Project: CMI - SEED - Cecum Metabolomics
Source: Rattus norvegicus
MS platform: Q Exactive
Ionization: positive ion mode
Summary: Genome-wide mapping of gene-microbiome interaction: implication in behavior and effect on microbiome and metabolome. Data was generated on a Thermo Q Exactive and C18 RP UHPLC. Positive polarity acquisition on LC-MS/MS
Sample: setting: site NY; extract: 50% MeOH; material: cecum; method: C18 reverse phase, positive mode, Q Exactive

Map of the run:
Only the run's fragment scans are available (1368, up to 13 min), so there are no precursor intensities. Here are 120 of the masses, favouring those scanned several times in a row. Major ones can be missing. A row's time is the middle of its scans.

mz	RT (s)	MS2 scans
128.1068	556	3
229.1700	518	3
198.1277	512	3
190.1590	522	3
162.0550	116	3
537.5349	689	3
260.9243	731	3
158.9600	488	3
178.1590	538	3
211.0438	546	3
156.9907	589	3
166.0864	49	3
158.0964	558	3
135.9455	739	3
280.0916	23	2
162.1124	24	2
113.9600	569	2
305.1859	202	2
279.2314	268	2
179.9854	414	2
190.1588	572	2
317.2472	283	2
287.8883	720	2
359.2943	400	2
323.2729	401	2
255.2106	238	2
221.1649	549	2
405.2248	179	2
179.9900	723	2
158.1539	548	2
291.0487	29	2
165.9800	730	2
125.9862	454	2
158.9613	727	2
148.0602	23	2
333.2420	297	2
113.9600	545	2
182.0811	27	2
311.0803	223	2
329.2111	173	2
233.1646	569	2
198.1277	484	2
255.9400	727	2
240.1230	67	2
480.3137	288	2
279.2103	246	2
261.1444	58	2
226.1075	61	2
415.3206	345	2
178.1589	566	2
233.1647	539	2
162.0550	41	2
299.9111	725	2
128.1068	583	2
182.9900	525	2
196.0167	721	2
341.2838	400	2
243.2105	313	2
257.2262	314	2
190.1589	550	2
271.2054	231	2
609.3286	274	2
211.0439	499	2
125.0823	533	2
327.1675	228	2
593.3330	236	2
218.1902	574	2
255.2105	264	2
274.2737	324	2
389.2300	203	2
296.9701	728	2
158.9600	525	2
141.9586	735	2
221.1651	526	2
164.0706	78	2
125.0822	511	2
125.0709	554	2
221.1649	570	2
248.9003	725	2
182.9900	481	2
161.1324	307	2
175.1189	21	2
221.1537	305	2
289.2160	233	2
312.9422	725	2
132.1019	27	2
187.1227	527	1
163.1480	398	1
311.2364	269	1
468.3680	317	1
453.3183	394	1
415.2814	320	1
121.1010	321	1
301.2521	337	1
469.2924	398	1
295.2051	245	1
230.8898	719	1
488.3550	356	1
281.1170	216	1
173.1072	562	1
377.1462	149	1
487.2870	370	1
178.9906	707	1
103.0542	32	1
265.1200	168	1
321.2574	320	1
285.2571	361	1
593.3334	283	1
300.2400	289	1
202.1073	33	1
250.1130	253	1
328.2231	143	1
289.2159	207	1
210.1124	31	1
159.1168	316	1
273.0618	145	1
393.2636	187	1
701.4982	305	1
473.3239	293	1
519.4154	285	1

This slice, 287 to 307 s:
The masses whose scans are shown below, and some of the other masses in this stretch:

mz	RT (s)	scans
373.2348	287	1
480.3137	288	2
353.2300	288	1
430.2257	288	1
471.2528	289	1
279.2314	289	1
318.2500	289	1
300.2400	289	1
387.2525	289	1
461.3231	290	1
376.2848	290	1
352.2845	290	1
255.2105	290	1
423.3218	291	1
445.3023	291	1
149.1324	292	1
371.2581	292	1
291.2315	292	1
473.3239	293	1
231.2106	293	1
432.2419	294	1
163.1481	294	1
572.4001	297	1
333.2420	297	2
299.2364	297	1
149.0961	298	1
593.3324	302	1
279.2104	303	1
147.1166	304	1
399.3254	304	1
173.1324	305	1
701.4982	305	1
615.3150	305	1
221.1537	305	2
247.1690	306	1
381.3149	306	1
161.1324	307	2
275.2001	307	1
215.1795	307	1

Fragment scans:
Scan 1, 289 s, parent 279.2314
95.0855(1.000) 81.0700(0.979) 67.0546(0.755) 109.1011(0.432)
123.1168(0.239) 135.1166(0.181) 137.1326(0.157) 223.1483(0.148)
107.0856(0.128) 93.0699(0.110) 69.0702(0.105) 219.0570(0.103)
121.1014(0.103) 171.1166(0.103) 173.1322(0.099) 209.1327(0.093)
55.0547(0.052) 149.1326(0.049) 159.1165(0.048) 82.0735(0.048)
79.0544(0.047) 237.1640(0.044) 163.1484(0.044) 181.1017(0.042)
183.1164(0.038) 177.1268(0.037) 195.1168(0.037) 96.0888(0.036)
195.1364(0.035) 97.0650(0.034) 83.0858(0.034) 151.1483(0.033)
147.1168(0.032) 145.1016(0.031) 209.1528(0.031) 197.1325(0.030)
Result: Ion formula C18H31O2+; adduct and structure open. Class: Fatty Acyls.
Peaks:
  m/z 163.1484 C12H19+ (loss of C6H12O2)
  m/z 149.1326 C11H17+ (loss of C7H14O2)
  m/z 137.1326 C10H17+ (loss of C8H14O2)
  m/z 135.1166 C10H15+ (loss of C8H16O2)
  m/z 123.1168 C9H15+ (loss of C9H16O2)
  m/z 121.1014 C9H13+ (loss of C9H18O2)
  m/z 109.1011 C8H13+ (loss of C10H18O2)
  m/z 107.0856 C8H11+ (loss of C10H20O2)
  m/z 95.0855 C7H11+ (loss of C11H20O2)
  m/z 93.0699 C7H9+ (loss of C11H22O2)
  m/z 81.0700 C6H9+ (loss of C12H22O2)
  m/z 79.0544 C6H7+
  m/z 69.0702 C5H9+
  m/z 67.0546 C5H7+
  m/z 55.0547 C4H7+

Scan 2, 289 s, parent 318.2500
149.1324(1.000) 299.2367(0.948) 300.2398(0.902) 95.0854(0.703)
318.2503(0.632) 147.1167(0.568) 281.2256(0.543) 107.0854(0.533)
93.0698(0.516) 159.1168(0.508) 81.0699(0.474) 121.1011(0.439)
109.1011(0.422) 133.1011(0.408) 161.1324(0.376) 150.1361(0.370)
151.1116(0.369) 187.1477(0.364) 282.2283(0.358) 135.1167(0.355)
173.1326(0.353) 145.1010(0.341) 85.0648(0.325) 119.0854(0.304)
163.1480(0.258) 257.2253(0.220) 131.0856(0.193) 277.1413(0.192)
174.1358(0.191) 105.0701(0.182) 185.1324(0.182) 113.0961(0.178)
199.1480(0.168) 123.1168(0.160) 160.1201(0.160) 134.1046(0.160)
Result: Best ion formula, uncertain: C21H33O2+. What was isolated is the M+1 isotope of that ion.

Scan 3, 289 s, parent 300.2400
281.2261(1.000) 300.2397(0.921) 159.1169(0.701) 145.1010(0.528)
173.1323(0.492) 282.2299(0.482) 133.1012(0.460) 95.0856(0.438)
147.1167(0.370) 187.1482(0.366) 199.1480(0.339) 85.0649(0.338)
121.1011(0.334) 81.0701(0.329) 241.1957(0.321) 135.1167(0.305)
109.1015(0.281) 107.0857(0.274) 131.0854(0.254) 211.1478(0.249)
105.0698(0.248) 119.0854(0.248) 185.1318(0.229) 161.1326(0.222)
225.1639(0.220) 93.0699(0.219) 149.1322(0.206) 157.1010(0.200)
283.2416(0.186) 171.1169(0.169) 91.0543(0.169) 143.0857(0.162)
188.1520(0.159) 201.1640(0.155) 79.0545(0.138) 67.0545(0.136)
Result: Best ion formula, uncertain: C21H31O+. What was isolated is the M+1 isotope of that ion.

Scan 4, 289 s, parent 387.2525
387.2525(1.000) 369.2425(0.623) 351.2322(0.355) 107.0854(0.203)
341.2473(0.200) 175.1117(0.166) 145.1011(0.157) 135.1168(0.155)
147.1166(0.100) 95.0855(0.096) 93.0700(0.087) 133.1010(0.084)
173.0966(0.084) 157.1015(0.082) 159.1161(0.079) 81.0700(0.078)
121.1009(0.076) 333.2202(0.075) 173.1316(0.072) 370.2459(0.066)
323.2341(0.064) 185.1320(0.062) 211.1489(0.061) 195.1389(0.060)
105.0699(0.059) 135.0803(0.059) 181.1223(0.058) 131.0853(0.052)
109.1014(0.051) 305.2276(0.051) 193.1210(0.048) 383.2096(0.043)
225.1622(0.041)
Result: Ion C24H35O4+, likely [M+H]+ of C24H34O4; structure open. Class: Steroids and steroid derivatives.
Peaks:
  m/z 387.2525 C24H35O4+ precursor
  m/z 369.2425 C24H33O3+ (loss of H2O)
  m/z 351.2322 C24H31O2+ (loss of 2 H2O)
  m/z 341.2473 C23H33O2+ (loss of CH2O2)
  m/z 333.2202 C24H29O+ (loss of 3 H2O)
  m/z 211.1489 C16H19+ (loss of C8H16O4)
  m/z 195.1389 C12H19O2+ (loss of C12H16O2)
  m/z 185.1320 C14H17+
  m/z 181.1223 C11H17O2+
  m/z 175.1117 C12H15O+
  m/z 173.1316 C13H17+
  m/z 173.0966 C12H13O+
  m/z 159.1161 C12H15+
  m/z 157.1015 C12H13+
  m/z 147.1166 C11H15+
  m/z 145.1011 C11H13+
  m/z 135.1168 C10H15+
  m/z 135.0803 C9H11O+
  m/z 133.1010 C10H13+
  m/z 131.0853 C10H11+
  m/z 121.1009 C9H13+
  m/z 109.1014 C8H13+
  m/z 107.0854 C8H11+
  m/z 105.0699 C8H9+
  m/z 95.0855 C7H11+
  m/z 93.0700 C7H9+
  m/z 81.0700 C6H9+
Possible structures (probability):
  CC(CCC(=O)O)C1CCC2C3C(=O)C=C4C=C(O)CCC4(C)C3CCC12C as [M+H]+, p=8%
  2beta,3beta-Dihydroxy-6-oxo-5alpha-chol-7-en-24-oic acid, CC(CCC(=O)O)C1CCC2C3=CC(=O)C4CC(O)C(O)CC4(C)C3CCC21C as [M+H-H2O]+, p=5%
  CC(CCC(=O)O)C1CCC2C3C(=O)C(O)C4CC(=O)CCC4(C)C3CCC12C as [M+H-H2O]+, p=4%
  CC(CCC(=O)O)C1CCC2C3CC(=O)C4=CC(=O)CCC4(C)C3CCC12C as [M+H]+ (in silico), p=4%
  something else, p=79%

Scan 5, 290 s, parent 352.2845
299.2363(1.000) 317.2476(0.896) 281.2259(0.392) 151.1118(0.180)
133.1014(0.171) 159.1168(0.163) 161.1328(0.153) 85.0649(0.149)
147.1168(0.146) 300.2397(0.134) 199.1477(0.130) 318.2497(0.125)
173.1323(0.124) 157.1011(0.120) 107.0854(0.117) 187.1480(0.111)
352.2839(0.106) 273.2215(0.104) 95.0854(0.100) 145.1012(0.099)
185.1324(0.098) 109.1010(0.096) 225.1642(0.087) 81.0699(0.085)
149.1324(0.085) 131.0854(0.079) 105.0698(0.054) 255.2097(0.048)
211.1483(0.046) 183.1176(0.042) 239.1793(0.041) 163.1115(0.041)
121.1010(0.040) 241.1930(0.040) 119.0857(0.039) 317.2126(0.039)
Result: Ion C21H38NO3+, likely [M+NH4]+ of C21H34O3; structure open. Class: Steroids and steroid derivatives.
Peaks:
  m/z 352.2839 C21H38NO3+ precursor
  m/z 317.2476 C21H33O2+ (loss of H2O + NH3)
  m/z 299.2363 C21H31O+ (loss of 2 H2O + NH3)
  m/z 281.2259 C21H29+
  m/z 273.2215 C19H29O+
  m/z 255.2097 C19H27+
  m/z 239.1793 C18H23+
  m/z 187.1480 C14H19+
  m/z 185.1324 C14H17+
  m/z 183.1176 C14H15+
  m/z 173.1323 C13H17+
  m/z 163.1115 C11H15O+ (loss of C10H23NO2)
  m/z 161.1328 C12H17+ (loss of C9H21NO3)
  m/z 159.1168 C12H15+
  m/z 157.1011 C12H13+
  m/z 151.1118 C10H15O+
  m/z 149.1324 C11H17+
  m/z 147.1168 C11H15+
  m/z 145.1012 C11H13+
  m/z 133.1014 C10H13+
  m/z 131.0854 C10H11+
  m/z 109.1010 C8H13+
  m/z 107.0854 C8H11+
  m/z 105.0698 C8H9+
  m/z 95.0854 C7H11+
  m/z 85.0649 C5H9O+
  m/z 81.0699 C6H9+
Possible structures for C21H34O3 [M+NH4]+ (probability):
  5alpha-pregnan-3alpha,11beta-diol-20-one, CC(=O)C1CCC2C3CCC4CC(O)CCC4(C)C3C(O)CC12C, p=14%
  CC(=O)C1CCC2C3CC(O)C4CC(O)CCC4(C)C3CCC12C, p=10%
  3alpha,12alpha-Dihydroxy-5beta-pregnan-20-one, CC(=O)C1CCC2C3CCC4CC(O)CCC4(C)C3CC(O)C12C, p=4%
  CC(=O)C1(O)CCC2C3CCC4CC(O)CCC4(C)C3CCC21C, p=4%
  something else, p=68%

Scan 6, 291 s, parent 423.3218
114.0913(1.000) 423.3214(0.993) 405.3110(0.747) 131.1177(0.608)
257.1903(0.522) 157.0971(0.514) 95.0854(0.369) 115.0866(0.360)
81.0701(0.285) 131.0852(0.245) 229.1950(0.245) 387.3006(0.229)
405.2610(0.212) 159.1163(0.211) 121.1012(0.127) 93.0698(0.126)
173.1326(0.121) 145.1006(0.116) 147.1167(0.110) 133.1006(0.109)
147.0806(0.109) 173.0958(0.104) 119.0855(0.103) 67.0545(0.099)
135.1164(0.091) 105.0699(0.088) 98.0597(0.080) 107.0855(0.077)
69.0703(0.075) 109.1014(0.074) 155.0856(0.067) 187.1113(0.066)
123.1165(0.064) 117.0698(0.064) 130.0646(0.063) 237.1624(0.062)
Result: Ion C24H43N2O4+, likely [M+H]+ of C24H42N2O4; structure open.
Peaks:
  m/z 423.3214 C24H43N2O4+ precursor
  m/z 405.3110 C24H41N2O3+ (loss of H2O)
  m/z 387.3006 C24H39N2O2+ (loss of 2 H2O)
  m/z 229.1950 C17H25+ (loss of C7H18N2O4)
  m/z 187.1113 C13H15O+
  m/z 173.1326 C13H17+
  m/z 173.0958 C12H13O+
  m/z 159.1163 C12H15+
  m/z 157.0971 C7H13N2O2+
  m/z 155.0856 C12H11+
  m/z 147.1167 C11H15+
  m/z 147.0806 C10H11O+
  m/z 145.1006 C11H13+
  m/z 135.1164 C10H15+
  m/z 133.1006 C10H13+
  m/z 131.1177 C6H15N2O+
  m/z 131.0852 C10H11+
  m/z 130.0646 C9H8N+
  m/z 123.1165 C9H15+
  m/z 121.1012 C9H13+
  m/z 119.0855 C9H11+
  m/z 117.0698 C9H9+
  m/z 115.0866 C5H11N2O+
  m/z 114.0913 C6H12NO+
  m/z 109.1014 C8H13+
  m/z 107.0855 C8H11+
  m/z 105.0699 C8H9+
  m/z 98.0597 C5H8NO+
  m/z 95.0854 C7H11+
  m/z 93.0698 C7H9+
  m/z 81.0701 C6H9+
  m/z 69.0703 C5H9+
  m/z 67.0545 C5H7+

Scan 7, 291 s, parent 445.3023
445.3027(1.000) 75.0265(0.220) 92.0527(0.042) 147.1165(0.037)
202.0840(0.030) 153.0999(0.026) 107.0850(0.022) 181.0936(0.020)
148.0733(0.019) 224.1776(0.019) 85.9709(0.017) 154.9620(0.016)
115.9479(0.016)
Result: Appears at about the same time as scan 6, and together they fit one molecule, C24H42N2O4, as [M+H]+ there and [M+Na]+ here. So this ion is probably C24H42N2NaO4+.

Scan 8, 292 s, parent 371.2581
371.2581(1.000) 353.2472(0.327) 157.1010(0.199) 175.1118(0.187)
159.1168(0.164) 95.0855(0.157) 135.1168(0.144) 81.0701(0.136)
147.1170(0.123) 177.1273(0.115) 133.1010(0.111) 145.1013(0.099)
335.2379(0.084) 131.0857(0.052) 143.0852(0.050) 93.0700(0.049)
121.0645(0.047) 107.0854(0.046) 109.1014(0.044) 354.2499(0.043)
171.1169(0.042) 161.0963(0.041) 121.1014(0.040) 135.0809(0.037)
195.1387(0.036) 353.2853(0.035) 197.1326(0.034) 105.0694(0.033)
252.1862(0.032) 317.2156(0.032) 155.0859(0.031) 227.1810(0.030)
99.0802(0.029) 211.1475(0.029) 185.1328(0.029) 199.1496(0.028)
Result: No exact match. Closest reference: Muricholic acid, CC(CCC(=O)O)C1CCC2C3C(O)C(O)C4CC(O)CCC4(C)C3CCC12C ([M+H-2H2O]+ 373.2737), shifted by -2.0157 (-H2). Ion formula C24H35O3+. The link is tentative.
Peaks:
  m/z 371.2581 C24H35O3+ precursor
  m/z 353.2472 C24H33O2+ (loss of H2O)
  m/z 335.2379 C24H31O+ (loss of 2 H2O)
  m/z 211.1475 C16H19+ (loss of C8H16O3)
  m/z 197.1326 C15H17+ (loss of C9H18O3)
  m/z 195.1387 C12H19O2+ (loss of C12H16O)
  m/z 185.1328 C14H17+ (loss of C10H18O3)
  m/z 177.1273 C12H17O+ (loss of C12H18O2)
  m/z 175.1118 C12H15O+ (loss of C12H20O2)
  m/z 171.1169 C13H15+
  m/z 161.0963 C11H13O+
  m/z 159.1168 C12H15+
  m/z 157.1010 C12H13+
  m/z 155.0859 C12H11+
  m/z 147.1170 C11H15+
  m/z 145.1013 C11H13+
  m/z 143.0852 C11H11+
  m/z 135.1168 C10H15+
  m/z 133.1010 C10H13+
  m/z 131.0857 C10H11+
  m/z 121.1014 C9H13+
  m/z 121.0645 C8H9O+
  m/z 109.1014 C8H13+
  m/z 107.0854 C8H11+
  m/z 105.0694 C8H9+
  m/z 95.0855 C7H11+
  m/z 93.0700 C7H9+
  m/z 81.0701 C6H9+

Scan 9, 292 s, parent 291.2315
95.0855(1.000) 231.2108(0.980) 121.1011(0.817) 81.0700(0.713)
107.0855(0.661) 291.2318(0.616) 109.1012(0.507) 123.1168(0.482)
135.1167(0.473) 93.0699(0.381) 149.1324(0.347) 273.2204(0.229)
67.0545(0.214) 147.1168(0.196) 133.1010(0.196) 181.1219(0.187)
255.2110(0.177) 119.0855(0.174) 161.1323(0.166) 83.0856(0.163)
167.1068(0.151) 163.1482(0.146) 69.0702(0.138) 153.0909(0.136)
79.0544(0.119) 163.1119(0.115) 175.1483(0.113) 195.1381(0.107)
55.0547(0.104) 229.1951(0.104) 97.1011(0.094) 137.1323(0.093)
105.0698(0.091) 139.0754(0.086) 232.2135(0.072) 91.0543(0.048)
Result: Ion formula C19H31O2+; adduct and structure open.
Peaks:
  m/z 291.2318 C19H31O2+ precursor
  m/z 273.2204 C19H29O+ (loss of H2O)
  m/z 255.2110 C19H27+ (loss of 2 H2O)
  m/z 231.2108 C17H27+ (loss of C2H4O2)
  m/z 229.1951 C17H25+ (loss of C2H6O2)
  m/z 195.1381 C12H19O2+ (loss of C7H12)
  m/z 181.1219 C11H17O2+ (loss of C8H14)
  m/z 175.1483 C13H19+ (loss of C6H12O2)
  m/z 167.1068 C10H15O2+ (loss of C9H16)
  m/z 163.1482 C12H19+ (loss of C7H12O2)
  m/z 163.1119 C11H15O+ (loss of C8H16O)
  m/z 161.1323 C12H17+ (loss of C7H14O2)
  m/z 153.0909 C9H13O2+ (loss of C10H18)
  m/z 149.1324 C11H17+ (loss of C8H14O2)
  m/z 147.1168 C11H15+ (loss of C8H16O2)
  m/z 139.0754 C8H11O2+ (loss of C11H20)
  m/z 137.1323 C10H17+ (loss of C9H14O2)
  m/z 135.1167 C10H15+ (loss of C9H16O2)
  m/z 133.1010 C10H13+ (loss of C9H18O2)
  m/z 123.1168 C9H15+ (loss of C10H16O2)
  m/z 121.1011 C9H13+ (loss of C10H18O2)
  m/z 119.0855 C9H11+ (loss of C10H20O2)
  m/z 109.1012 C8H13+ (loss of C11H18O2)
  m/z 107.0855 C8H11+ (loss of C11H20O2)
  m/z 105.0698 C8H9+ (loss of C11H22O2)
  m/z 97.1011 C7H13+ (loss of C12H18O2)
  m/z 95.0855 C7H11+ (loss of C12H20O2)
  m/z 93.0699 C7H9+ (loss of C12H22O2)
  m/z 91.0543 C7H7+
  m/z 83.0856 C6H11+
  m/z 81.0700 C6H9+
  m/z 79.0544 C6H7+
  m/z 69.0702 C5H9+
  m/z 67.0545 C5H7+
  m/z 55.0547 C4H7+
Possible structures (probability):
  CC12CCC3C(CCC4CCCCC43C)C1CC(=O)OC2 as [M+H]+, p=24%
  CC1(O)CCC2C(CCC3CCCCC32C)C1CCC(=O)O as [M+H-H2O]+, p=3%
  something else, p=73%

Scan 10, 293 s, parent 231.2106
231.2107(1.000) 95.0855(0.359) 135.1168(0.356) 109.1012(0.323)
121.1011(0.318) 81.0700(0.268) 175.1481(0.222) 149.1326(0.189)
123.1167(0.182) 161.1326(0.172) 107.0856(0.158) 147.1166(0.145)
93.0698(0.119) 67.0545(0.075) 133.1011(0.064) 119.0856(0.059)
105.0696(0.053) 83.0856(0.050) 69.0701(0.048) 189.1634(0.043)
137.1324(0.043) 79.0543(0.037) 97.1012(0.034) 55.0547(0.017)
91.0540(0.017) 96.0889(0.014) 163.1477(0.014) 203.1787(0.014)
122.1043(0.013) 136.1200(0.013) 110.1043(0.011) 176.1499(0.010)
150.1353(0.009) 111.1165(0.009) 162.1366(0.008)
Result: Ion formula C17H27+; adduct and structure open.
Peaks:
  m/z 231.2107 C17H27+ precursor
  m/z 189.1634 C14H21+ (loss of C3H6)
  m/z 175.1481 C13H19+ (loss of C4H8)
  m/z 161.1326 C12H17+ (loss of C5H10)
  m/z 149.1326 C11H17+ (loss of C6H10)
  m/z 147.1166 C11H15+ (loss of C6H12)
  m/z 137.1324 C10H17+ (loss of C7H10)
  m/z 135.1168 C10H15+ (loss of C7H12)
  m/z 133.1011 C10H13+ (loss of C7H14)
  m/z 123.1167 C9H15+ (loss of C8H12)
  m/z 121.1011 C9H13+ (loss of C8H14)
  m/z 119.0856 C9H11+ (loss of C8H16)
  m/z 109.1012 C8H13+ (loss of C9H14)
  m/z 107.0856 C8H11+ (loss of C9H16)
  m/z 105.0696 C8H9+ (loss of C9H18)
  m/z 97.1012 C7H13+ (loss of C10H14)
  m/z 95.0855 C7H11+ (loss of C10H16)
  m/z 93.0698 C7H9+ (loss of C10H18)
  m/z 91.0540 C7H7+ (loss of C10H20)
  m/z 83.0856 C6H11+ (loss of C11H16)
  m/z 81.0700 C6H9+ (loss of C11H18)
  m/z 79.0543 C6H7+ (loss of C11H20)
  m/z 69.0701 C5H9+ (loss of C12H18)
  m/z 67.0545 C5H7+ (loss of C12H20)
  m/z 55.0547 C4H7+ (loss of C13H20)

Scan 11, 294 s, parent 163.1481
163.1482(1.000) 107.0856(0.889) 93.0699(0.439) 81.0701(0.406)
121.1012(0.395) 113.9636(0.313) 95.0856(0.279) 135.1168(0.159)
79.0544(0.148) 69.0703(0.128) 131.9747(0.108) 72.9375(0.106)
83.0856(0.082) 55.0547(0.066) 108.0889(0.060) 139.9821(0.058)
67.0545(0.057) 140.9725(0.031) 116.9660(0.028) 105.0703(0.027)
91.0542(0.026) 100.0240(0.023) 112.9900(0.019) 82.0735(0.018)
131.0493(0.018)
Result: Ion formula C12H19+; adduct and structure open.
Peaks:
  m/z 163.1482 C12H19+ precursor
  m/z 135.1168 C10H15+ (loss of C2H4)
  m/z 121.1012 C9H13+ (loss of C3H6)
  m/z 107.0856 C8H11+ (loss of C4H8)
  m/z 95.0856 C7H11+ (loss of C5H8)
  m/z 93.0699 C7H9+ (loss of C5H10)
  m/z 83.0856 C6H11+ (loss of C6H8)
  m/z 81.0701 C6H9+ (loss of C6H10)
  m/z 79.0544 C6H7+ (loss of C6H12)
  m/z 69.0703 C5H9+ (loss of C7H10)
  m/z 67.0545 C5H7+ (loss of C7H12)
  m/z 55.0547 C4H7+ (loss of C8H12)

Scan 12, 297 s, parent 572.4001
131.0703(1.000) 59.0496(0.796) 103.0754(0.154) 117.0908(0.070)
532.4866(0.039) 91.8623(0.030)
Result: Ion C27H58NO11+, likely [M+NH4]+ of C27H54O11; structure open.
Peaks:
  m/z 131.0703 C6H11O3+
  m/z 117.0908 C6H13O2+
  m/z 103.0754 C5H11O2+
  m/z 59.0496 C3H7O+
Possible structures for C27H54O11 [M+NH4]+ (probability):
  CC(O)COC(C)COC(C)COC(C)COC(C)COC(C)COC(C)COC(C)COC(C)C(=O)O (in silico), p=10%
  CC(O)COC(C)COC(C)COC(C)C(=O)OC(C)COC(C)COC(C)COC(C)COC(C)CO, p=8%
  CC(O)COC(C)COC(C)COC(C)COC(C)COC(C)COC(C)COC(C)COCCC(=O)O, p=7%
  something else, p=75%

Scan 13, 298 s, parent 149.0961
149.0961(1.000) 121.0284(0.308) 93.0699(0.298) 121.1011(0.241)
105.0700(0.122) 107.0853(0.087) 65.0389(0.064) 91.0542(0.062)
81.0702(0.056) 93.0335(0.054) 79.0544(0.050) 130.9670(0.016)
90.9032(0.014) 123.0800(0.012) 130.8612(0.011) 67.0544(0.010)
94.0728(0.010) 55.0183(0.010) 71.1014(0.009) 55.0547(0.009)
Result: Ion formula C10H13O+; adduct and structure open.
Peaks:
  m/z 149.0961 C10H13O+ precursor
  m/z 121.1011 C9H13+ (loss of CO)
  m/z 107.0853 C8H11+ (loss of C2H2O)
  m/z 105.0700 C8H9+ (loss of C2H4O)
  m/z 93.0699 C7H9+ (loss of C3H4O)
  m/z 93.0335 C6H5O+ (loss of C4H8)
  m/z 91.0542 C7H7+ (loss of C3H6O)
  m/z 81.0702 C6H9+ (loss of C4H4O)
  m/z 79.0544 C6H7+ (loss of C4H6O)
  m/z 65.0389 C5H5+ (loss of C5H8O)
Possible structures for C10H14O2 [M+H-H2O]+ (probability):
  Perillic acid, C=C(C)C1CC=C(C(=O)O)CC1, p=46%
  something else, p=54%

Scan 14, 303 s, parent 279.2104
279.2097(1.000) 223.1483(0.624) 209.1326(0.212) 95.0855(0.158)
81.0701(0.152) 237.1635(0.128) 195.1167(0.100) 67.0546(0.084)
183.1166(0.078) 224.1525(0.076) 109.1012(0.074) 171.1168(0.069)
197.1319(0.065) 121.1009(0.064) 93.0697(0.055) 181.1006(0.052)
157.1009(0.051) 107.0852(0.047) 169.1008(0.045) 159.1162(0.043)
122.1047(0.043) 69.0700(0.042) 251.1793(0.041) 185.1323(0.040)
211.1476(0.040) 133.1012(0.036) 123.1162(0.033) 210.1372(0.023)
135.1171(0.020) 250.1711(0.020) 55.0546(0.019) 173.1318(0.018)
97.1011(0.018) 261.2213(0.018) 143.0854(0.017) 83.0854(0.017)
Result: Ion formula C21H27+; adduct and structure open. This ion alone may not settle the call.
Peaks:
  m/z 279.2097 C21H27+ precursor
  m/z 251.1793 C19H23+ (loss of C2H4)
  m/z 237.1635 C18H21+ (loss of C3H6)
  m/z 223.1483 C17H19+ (loss of C4H8)
  m/z 211.1476 C16H19+ (loss of C5H8)
  m/z 209.1326 C16H17+ (loss of C5H10)
  m/z 197.1319 C15H17+ (loss of C6H10)
  m/z 195.1167 C15H15+ (loss of C6H12)
  m/z 185.1323 C14H17+ (loss of C7H10)
  m/z 183.1166 C14H15+ (loss of C7H12)
  m/z 181.1006 C14H13+ (loss of C7H14)
  m/z 171.1168 C13H15+ (loss of C8H12)
  m/z 169.1008 C13H13+ (loss of C8H14)
  m/z 159.1162 C12H15+ (loss of C9H12)
  m/z 157.1009 C12H13+ (loss of C9H14)
  m/z 133.1012 C10H13+ (loss of C11H14)
  m/z 123.1162 C9H15+ (loss of C12H12)
  m/z 121.1009 C9H13+ (loss of C12H14)
  m/z 109.1012 C8H13+ (loss of C13H14)
  m/z 107.0852 C8H11+ (loss of C13H16)
  m/z 95.0855 C7H11+ (loss of C14H16)
  m/z 93.0697 C7H9+ (loss of C14H18)
  m/z 81.0701 C6H9+ (loss of C15H18)
  m/z 69.0700 C5H9+
  m/z 67.0546 C5H7+

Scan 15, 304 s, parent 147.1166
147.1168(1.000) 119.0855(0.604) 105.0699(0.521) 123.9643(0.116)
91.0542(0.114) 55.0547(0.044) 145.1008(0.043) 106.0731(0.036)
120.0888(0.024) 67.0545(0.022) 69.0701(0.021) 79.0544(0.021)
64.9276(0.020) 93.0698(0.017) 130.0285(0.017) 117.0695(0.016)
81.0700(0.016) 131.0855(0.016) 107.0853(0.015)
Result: Ion formula C11H15+; adduct and structure open.
Peaks:
  m/z 147.1168 C11H15+ precursor
  m/z 119.0855 C9H11+ (loss of C2H4)
  m/z 105.0699 C8H9+ (loss of C3H6)
  m/z 91.0542 C7H7+ (loss of C4H8)
  m/z 55.0547 C4H7+ (loss of C7H8)

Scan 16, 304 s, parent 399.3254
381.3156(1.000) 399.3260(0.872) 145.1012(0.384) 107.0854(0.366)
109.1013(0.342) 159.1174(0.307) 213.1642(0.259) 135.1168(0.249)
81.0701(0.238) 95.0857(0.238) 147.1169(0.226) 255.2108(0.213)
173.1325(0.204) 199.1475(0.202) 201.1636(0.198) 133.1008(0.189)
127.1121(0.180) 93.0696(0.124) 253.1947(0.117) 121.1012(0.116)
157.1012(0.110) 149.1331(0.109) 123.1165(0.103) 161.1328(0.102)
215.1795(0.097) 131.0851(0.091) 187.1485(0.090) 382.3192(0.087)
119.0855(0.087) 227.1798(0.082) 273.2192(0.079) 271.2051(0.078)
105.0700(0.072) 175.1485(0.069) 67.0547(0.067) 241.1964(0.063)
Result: Ion formula C27H43O2+; adduct and structure open. Class: Steroids and steroid derivatives.
Peaks:
  m/z 399.3260 C27H43O2+ precursor
  m/z 381.3156 C27H41O+ (loss of H2O)
  m/z 271.2051 C19H27O+ (loss of C8H16O)
  m/z 255.2108 C19H27+ (loss of C8H16O2)
  m/z 253.1947 C19H25+ (loss of C8H18O2)
  m/z 227.1798 C17H23+ (loss of C10H20O2)
  m/z 215.1795 C16H23+ (loss of C11H20O2)
  m/z 213.1642 C16H21+ (loss of C11H22O2)
  m/z 201.1636 C15H21+ (loss of C12H22O2)
  m/z 199.1475 C15H19+
  m/z 187.1485 C14H19+
  m/z 175.1485 C13H19+
  m/z 173.1325 C13H17+
  m/z 161.1328 C12H17+
  m/z 159.1174 C12H15+
  m/z 157.1012 C12H13+
  m/z 149.1331 C11H17+
  m/z 147.1169 C11H15+
  m/z 145.1012 C11H13+
  m/z 135.1168 C10H15+
  m/z 133.1008 C10H13+
  m/z 131.0851 C10H11+
  m/z 127.1121 C8H15O+
  m/z 123.1165 C9H15+
  m/z 121.1012 C9H13+
  m/z 119.0855 C9H11+
  m/z 109.1013 C8H13+
  m/z 107.0854 C8H11+
  m/z 105.0700 C8H9+
  m/z 95.0857 C7H11+
  m/z 93.0696 C7H9+
  m/z 81.0701 C6H9+
  m/z 67.0547 C5H7+

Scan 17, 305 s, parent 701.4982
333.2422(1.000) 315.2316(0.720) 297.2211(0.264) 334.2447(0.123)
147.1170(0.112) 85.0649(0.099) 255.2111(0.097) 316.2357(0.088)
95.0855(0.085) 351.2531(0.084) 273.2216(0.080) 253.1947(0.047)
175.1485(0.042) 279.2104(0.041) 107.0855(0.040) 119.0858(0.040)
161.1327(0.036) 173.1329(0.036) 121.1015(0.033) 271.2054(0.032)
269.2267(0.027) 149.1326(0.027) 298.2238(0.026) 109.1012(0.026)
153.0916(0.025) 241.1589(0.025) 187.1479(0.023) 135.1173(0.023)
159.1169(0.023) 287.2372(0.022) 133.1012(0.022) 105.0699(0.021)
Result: Best ion formula, uncertain: C42H69O8+. Class: Steroids and steroid derivatives.
Peaks:
  m/z 351.2531 C21H35O4+
  m/z 333.2422 C21H33O3+
  m/z 315.2316 C21H31O2+
  m/z 297.2211 C21H29O+
  m/z 279.2104 C21H27+
  m/z 273.2216 C19H29O+
  m/z 255.2111 C19H27+
  m/z 253.1947 C19H25+
  m/z 175.1485 C13H19+
  m/z 147.1170 C11H15+
  m/z 95.0855 C7H11+
  m/z 85.0649 C5H9O+

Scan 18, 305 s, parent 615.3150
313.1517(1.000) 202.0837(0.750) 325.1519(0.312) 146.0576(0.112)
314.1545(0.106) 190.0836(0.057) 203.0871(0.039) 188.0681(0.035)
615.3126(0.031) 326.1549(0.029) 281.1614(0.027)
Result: [M+Na]+ of C33H44N4O6, probably Urobilinogen, CCC1=C(C)C(Cc2[nH]c(Cc3[nH]c(CC4NC(=O)C(C)=C4CC)c(C)c3CCC(=O)O)c(CCC(=O)O)c2C)NC1=O. Class: Tetrapyrroles and derivatives.
Peaks:
  m/z 615.3126 C33H44N4NaO6+ precursor
  m/z 325.1519 C17H22N2NaO3+
  m/z 313.1517 C16H22N2NaO3+
  m/z 202.0837 C10H13NNaO2+
  m/z 190.0836 C9H13NNaO2+
  m/z 146.0576 C7H9NNaO+
Possible structures for C33H44N4O6 [M+Na]+ (probability):
  Urobilinogen, CCC1=C(C)C(Cc2[nH]c(Cc3[nH]c(CC4NC(=O)C(C)=C4CC)c(C)c3CCC(=O)O)c(CCC(=O)O)c2C)NC1=O, p=74%
  CCC1=C(C)C(Cc2[nH]c(Cc3[nH]c(CC4NC(=O)C(CC)=C4C)c(C)c3CCC(=O)O)c(CCC(=O)O)c2C)NC1=O, p=8%
  something else, p=18%

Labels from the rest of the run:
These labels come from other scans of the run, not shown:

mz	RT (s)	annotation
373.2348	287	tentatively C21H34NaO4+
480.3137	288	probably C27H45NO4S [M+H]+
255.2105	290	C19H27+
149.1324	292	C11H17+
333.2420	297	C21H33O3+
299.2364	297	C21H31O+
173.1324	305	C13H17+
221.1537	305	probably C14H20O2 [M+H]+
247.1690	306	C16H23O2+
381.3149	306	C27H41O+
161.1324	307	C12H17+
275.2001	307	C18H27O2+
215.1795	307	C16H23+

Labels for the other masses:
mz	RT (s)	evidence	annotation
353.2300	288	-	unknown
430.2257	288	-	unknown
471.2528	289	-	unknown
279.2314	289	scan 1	C18H31O2+
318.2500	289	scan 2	perhaps an isotope peak of C21H33O2+
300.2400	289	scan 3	perhaps an isotope peak of C21H31O+
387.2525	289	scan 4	probably C24H34O4 [M+H]+
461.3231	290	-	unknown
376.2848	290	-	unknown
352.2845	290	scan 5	probably C21H34O3 [M+NH4]+
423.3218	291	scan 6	probably C24H42N2O4 [M+H]+
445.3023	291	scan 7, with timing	probably [M+Na]+ of the molecule that gives 423.3218 (C24H42N2O4)
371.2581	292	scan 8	C24H35O3+
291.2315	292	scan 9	C19H31O2+
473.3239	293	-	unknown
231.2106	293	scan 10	C17H27+
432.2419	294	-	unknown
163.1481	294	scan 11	C12H19+
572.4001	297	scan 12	probably C27H54O11 [M+NH4]+
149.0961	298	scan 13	C10H13O+
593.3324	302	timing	probably [M+H]+ of the molecule that gives 615.3150 (likely Urobilinogen)
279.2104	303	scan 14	probably C21H27+
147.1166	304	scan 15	C11H15+
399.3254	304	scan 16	C27H43O2+
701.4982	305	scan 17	tentatively C42H69O8+
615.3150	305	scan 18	likely Urobilinogen, C33H44N4O6 [M+Na]+

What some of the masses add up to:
- At 291 s, 2 masses probably come from one molecule, C24H42N2O4: 423.3218 [M+H]+ and 445.3023 [M+Na]+.
- At 305 s, 2 masses probably come from one molecule, likely Urobilinogen (C33H44N4O6): 615.3150 [M+Na]+ and 593.3324 [M+H]+.